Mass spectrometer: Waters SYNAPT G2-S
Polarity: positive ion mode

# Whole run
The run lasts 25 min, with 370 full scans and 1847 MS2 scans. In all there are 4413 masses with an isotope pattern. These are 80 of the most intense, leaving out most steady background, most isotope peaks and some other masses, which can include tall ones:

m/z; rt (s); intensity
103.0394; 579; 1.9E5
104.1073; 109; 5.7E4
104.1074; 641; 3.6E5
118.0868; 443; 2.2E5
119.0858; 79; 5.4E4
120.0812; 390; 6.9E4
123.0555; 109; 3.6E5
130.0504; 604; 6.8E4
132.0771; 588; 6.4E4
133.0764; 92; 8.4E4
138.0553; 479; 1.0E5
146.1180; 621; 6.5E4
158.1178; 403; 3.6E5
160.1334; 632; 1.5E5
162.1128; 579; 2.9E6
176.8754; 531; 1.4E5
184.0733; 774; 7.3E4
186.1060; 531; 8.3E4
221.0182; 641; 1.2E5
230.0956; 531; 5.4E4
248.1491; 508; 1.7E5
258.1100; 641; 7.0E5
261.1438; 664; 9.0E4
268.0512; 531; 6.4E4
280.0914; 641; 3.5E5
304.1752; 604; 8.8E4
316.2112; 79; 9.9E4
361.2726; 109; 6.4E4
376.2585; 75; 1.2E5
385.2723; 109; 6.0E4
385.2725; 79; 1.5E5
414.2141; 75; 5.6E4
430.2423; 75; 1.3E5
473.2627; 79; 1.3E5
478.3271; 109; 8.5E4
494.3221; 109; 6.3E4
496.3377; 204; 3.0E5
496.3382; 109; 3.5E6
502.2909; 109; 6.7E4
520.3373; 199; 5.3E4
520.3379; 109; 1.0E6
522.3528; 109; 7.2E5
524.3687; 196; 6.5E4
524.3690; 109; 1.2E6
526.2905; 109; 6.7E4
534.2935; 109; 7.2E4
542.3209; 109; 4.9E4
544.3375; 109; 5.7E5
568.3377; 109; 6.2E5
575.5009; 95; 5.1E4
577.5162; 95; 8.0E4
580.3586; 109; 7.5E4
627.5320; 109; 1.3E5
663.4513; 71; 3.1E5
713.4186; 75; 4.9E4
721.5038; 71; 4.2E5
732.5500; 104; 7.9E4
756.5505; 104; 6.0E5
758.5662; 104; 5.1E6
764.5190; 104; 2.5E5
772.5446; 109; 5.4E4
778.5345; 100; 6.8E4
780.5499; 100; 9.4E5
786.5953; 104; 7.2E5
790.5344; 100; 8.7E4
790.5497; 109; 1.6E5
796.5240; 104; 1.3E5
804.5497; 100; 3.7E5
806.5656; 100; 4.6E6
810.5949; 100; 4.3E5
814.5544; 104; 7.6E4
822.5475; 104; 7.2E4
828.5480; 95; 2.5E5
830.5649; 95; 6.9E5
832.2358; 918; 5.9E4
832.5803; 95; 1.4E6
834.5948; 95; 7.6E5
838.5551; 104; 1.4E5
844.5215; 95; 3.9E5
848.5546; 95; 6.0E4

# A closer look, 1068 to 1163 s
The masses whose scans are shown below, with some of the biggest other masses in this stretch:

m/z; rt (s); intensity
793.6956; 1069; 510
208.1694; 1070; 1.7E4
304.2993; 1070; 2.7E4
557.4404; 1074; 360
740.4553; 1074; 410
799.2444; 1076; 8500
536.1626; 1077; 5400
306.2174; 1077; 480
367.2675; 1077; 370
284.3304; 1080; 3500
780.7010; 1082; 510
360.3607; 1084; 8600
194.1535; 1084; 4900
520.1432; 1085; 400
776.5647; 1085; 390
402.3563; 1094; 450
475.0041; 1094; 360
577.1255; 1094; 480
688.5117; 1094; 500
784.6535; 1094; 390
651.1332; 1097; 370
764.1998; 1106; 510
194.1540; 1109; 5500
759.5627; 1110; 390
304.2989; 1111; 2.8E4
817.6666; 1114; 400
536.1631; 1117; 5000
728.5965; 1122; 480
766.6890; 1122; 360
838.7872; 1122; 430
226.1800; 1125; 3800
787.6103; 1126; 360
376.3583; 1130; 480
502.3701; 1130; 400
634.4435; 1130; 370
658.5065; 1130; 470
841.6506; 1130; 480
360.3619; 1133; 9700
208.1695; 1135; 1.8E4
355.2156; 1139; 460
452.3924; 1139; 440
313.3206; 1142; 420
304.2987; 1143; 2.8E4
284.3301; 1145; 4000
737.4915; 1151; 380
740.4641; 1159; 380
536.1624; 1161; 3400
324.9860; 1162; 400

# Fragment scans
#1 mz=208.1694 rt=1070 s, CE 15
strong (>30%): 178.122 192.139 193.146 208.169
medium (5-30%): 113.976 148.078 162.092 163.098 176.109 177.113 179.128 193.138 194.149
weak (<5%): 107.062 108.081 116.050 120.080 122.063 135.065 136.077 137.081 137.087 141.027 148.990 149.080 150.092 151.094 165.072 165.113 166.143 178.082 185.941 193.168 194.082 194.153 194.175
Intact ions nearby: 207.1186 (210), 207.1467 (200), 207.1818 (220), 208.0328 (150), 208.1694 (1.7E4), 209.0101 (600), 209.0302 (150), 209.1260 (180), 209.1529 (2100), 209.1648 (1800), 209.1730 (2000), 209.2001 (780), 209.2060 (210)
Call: Best ion formula, uncertain: C13H22NO+. Another ion of the same compound would help confirm this. (p = 0.53).
Fragment ions:
136.077: C8H10NO+
150.092: C9H12NO+
178.122: C11H16NO+
192.139: C12H18NO+
193.146: C12H19NO+•
208.169: C13H22NO+ (precursor)

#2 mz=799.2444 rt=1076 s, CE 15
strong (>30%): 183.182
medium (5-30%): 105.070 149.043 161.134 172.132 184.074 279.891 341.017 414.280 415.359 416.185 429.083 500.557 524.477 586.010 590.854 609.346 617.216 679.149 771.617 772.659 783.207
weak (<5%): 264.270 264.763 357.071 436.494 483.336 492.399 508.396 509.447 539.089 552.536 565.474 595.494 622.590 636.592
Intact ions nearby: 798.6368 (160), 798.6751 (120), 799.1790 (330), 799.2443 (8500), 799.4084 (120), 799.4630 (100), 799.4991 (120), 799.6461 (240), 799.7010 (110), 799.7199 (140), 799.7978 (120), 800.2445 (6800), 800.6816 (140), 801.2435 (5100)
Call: Low-mass fragments fit 161.134 C12H17+, 105.070 C8H9+. No confident formula. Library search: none.

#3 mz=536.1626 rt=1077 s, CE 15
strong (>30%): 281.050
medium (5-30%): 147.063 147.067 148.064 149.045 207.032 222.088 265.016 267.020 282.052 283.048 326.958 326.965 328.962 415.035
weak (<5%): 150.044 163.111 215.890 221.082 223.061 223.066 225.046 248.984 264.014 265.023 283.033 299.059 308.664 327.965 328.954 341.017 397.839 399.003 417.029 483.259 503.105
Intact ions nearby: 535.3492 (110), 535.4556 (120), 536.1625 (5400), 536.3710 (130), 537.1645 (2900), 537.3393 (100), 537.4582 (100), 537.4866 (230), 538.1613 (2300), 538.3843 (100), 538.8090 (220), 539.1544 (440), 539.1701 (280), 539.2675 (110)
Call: Likely siloxane background ion. (p = 0.95)

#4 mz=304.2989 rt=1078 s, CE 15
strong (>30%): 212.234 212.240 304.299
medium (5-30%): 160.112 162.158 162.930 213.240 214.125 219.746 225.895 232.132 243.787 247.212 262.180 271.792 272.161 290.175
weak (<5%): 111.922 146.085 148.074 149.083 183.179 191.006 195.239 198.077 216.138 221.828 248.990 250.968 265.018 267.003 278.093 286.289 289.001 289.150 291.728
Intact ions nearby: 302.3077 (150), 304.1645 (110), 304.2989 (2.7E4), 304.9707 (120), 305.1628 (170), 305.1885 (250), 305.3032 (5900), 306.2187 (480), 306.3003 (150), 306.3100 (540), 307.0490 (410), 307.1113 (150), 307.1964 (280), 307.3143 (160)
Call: Best ion formula, uncertain: C21H38N+. Some main peaks are unassigned, so the spectrum may be mixed.

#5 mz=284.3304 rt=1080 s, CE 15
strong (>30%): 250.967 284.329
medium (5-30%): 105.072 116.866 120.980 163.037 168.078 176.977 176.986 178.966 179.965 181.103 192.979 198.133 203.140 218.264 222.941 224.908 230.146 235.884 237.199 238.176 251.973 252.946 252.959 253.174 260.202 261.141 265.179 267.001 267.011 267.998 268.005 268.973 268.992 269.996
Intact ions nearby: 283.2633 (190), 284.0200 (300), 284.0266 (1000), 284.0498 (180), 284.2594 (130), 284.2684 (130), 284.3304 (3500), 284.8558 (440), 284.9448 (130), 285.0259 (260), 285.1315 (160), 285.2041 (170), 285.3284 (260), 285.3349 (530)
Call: Best ion formula, uncertain: C19H42N+. Some main peaks are unassigned, so the spectrum may be mixed. The spectrum may be mixed.

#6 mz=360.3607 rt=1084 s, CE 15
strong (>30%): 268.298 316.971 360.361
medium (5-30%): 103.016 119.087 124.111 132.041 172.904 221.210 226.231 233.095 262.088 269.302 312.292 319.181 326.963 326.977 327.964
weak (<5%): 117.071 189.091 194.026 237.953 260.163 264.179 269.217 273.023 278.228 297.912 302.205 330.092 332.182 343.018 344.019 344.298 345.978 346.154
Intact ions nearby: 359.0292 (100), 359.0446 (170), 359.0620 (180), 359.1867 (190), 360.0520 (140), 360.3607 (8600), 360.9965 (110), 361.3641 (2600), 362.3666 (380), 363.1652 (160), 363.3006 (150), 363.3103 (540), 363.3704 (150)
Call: Best ion formula, uncertain: C25H46N+.

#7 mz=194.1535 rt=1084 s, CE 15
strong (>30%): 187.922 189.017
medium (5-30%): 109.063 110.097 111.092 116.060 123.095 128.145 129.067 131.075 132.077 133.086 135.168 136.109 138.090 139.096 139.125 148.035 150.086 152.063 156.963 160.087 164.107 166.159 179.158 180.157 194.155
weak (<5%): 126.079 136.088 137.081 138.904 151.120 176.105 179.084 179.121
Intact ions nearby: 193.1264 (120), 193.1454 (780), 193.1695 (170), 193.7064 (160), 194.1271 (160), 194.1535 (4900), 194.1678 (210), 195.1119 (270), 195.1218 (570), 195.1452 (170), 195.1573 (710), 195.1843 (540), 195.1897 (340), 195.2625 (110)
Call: Best ion formula, uncertain: C12H20NO+. A better scan would help confirm this. Some main peaks are unassigned, so the spectrum may be mixed.

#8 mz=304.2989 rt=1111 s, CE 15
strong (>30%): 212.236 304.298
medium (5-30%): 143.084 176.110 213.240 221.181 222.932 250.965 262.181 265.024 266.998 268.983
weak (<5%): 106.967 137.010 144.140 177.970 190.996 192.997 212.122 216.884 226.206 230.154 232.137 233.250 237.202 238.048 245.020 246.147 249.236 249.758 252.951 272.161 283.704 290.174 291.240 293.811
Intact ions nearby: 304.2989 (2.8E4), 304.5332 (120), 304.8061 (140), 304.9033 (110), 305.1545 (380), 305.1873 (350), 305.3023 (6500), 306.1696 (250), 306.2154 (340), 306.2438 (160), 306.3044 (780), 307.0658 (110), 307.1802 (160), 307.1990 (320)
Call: [M]+ of C21H38N; a weak lead is Benzododecinium, CCCCCCCCCCCC[N+](C)(C)Cc1ccccc1 or something close to it. (p = 0.57).
Fragment ions:
212.236: C14H30N+
304.298: C21H38N+ (precursor)

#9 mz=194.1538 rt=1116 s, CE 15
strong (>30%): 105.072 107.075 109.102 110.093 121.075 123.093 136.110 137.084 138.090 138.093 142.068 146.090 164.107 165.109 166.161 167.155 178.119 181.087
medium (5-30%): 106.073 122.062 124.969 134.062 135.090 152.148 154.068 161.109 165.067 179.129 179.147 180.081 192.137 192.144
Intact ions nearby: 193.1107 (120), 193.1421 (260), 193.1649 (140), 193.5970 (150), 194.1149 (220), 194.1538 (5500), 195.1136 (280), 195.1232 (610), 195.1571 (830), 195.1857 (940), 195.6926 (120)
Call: Best ion formula, uncertain: C12H20NO+. Some main peaks are unassigned, so the spectrum may be mixed.

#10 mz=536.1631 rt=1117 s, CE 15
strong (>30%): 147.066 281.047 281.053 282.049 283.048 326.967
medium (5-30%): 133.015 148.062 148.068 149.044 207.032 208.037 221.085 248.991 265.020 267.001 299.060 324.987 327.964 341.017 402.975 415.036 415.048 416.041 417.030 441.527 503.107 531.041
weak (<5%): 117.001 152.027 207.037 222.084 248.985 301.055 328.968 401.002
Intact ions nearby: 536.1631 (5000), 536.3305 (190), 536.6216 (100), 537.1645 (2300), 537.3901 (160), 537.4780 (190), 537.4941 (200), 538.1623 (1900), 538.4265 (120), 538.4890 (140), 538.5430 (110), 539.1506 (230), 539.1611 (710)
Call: Likely siloxane background ion. (p = 0.95)

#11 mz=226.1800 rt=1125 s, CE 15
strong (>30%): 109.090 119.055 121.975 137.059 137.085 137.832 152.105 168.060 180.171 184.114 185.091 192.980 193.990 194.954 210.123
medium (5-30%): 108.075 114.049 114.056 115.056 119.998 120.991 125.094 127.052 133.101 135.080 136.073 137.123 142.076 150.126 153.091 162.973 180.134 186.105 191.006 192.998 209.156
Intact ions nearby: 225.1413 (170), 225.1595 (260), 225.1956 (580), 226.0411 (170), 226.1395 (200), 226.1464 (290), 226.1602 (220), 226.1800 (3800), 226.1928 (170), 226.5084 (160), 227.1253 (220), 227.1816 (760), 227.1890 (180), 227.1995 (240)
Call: Best ion formula, uncertain: C13H24NO2+. Some main peaks are unassigned, so the spectrum may be mixed.

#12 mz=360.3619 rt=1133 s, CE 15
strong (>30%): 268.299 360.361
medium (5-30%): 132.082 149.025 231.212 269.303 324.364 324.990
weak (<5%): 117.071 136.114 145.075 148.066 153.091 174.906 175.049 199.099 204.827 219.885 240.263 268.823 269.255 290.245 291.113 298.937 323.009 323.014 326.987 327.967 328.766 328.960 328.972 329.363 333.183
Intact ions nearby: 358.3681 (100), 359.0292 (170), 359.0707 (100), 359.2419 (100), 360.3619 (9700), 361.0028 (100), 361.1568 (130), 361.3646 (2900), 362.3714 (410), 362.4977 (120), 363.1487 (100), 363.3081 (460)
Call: [M]+ of C25H46N; a weak lead is Cetalkonium, CCCCCCCCCCCCCCCC[N+](C)(C)Cc1ccccc1 or something close to it. (p = 0.61). Class: Benzene and substituted derivatives.
Fragment ions:
231.212: C17H27+
268.299: C18H38N+
360.361: C25H46N+ (precursor)

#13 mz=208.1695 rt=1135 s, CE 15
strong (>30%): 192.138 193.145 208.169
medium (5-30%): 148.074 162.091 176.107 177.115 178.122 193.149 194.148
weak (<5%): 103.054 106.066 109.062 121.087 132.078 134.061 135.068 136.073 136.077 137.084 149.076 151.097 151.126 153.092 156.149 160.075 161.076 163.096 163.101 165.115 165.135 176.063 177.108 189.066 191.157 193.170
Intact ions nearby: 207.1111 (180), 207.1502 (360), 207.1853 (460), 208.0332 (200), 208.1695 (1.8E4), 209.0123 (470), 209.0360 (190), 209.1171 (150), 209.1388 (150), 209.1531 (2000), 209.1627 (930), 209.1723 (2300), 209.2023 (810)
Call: Formula candidates: C13H22NO+ 0.62. The first would be C13H21NO as [M+H]+. Assuming C13H22NO+: assigned product ions: 192.138 C12H18NO+, 178.122 C11H16NO+. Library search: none.

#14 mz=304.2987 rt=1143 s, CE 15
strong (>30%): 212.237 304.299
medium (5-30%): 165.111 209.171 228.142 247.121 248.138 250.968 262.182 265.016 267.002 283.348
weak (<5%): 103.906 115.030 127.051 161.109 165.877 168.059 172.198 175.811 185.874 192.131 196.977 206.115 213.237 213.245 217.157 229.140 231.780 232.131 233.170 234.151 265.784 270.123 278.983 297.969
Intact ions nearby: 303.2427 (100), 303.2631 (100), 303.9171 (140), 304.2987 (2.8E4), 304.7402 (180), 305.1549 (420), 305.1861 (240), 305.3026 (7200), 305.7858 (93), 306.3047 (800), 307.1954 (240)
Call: [M]+ of C21H38N; a weak lead is Benzododecinium, CCCCCCCCCCCC[N+](C)(C)Cc1ccccc1 or something close to it. (p = 0.57). Class: Benzene and substituted derivatives.
Fragment ions:
212.237: C14H30N+
304.299: C21H38N+ (precursor)

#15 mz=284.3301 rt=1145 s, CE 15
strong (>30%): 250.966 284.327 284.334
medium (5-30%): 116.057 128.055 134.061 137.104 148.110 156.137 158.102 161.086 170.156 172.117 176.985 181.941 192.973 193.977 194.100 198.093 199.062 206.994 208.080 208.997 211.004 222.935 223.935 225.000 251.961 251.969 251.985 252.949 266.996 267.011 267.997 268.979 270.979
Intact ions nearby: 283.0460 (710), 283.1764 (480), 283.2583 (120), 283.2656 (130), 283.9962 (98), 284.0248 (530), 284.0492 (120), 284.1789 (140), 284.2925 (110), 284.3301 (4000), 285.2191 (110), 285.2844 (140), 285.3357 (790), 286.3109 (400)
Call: Best ion formula, uncertain: C19H42N+. Some main peaks are unassigned, so the spectrum may be mixed.

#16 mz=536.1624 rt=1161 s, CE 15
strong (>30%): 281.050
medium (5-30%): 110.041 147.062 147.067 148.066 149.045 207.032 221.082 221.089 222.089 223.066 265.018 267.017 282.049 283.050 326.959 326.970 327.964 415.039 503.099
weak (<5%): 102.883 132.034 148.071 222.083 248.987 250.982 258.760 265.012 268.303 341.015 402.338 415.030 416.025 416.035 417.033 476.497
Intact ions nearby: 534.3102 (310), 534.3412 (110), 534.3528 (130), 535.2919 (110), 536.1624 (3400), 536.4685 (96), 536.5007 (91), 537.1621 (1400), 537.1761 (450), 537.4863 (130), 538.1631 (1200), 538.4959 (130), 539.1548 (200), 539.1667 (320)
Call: Likely siloxane background ion. (p = 0.95)

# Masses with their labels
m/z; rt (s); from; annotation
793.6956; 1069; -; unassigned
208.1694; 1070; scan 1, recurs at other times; tentatively C13H22NO+ (perhaps background, or a peak's tail)
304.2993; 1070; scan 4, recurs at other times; tentatively C21H38N+ (the spectrum may be mixed) (perhaps background, or a peak's tail)
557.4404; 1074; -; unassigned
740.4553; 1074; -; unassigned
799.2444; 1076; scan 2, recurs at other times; unassigned (perhaps background, or a peak's tail)
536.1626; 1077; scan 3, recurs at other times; probably a siloxane background ion (perhaps background, or a peak's tail)
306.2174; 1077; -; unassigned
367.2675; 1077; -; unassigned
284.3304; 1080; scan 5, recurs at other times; tentatively C19H42N+ (the spectrum may be mixed) (perhaps background, or a peak's tail)
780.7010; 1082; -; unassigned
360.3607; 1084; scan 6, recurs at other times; tentatively C25H46N+ (perhaps background, or a peak's tail)
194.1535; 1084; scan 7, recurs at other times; tentatively C12H20NO+ (the spectrum may be mixed) (perhaps background, or a peak's tail)
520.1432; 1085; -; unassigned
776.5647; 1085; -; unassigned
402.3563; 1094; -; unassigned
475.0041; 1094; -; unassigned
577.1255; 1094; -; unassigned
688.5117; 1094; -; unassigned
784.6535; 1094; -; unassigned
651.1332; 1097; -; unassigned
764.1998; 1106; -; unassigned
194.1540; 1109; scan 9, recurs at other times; tentatively C12H20NO+ (the spectrum may be mixed) (perhaps background, or a peak's tail)
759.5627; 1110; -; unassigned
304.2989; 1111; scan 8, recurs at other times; tentatively Benzododecinium or an isomer, C21H38N [M]+, usually a lab contaminant (perhaps background, or a peak's tail)
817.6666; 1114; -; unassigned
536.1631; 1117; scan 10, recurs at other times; probably a siloxane background ion (perhaps background, or a peak's tail)
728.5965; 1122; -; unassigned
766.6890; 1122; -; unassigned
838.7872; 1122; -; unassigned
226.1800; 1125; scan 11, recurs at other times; tentatively C13H24NO2+ (the spectrum may be mixed) (perhaps background, or a peak's tail)
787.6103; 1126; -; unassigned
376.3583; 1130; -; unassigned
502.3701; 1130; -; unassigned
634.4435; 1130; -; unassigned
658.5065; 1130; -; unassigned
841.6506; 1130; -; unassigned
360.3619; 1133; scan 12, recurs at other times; tentatively Cetalkonium or an isomer, C25H46N [M]+, usually a lab contaminant (perhaps background, or a peak's tail)
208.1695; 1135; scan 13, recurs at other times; unassigned (perhaps background, or a peak's tail)
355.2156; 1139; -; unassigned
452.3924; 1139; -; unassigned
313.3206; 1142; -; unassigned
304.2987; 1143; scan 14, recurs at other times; tentatively Benzododecinium or an isomer, C21H38N [M]+, usually a lab contaminant (perhaps background, or a peak's tail)
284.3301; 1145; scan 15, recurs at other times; tentatively C19H42N+ (the spectrum may be mixed) (perhaps background, or a peak's tail)
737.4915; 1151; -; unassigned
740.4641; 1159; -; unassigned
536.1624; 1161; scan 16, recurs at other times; probably a siloxane background ion (perhaps background, or a peak's tail)
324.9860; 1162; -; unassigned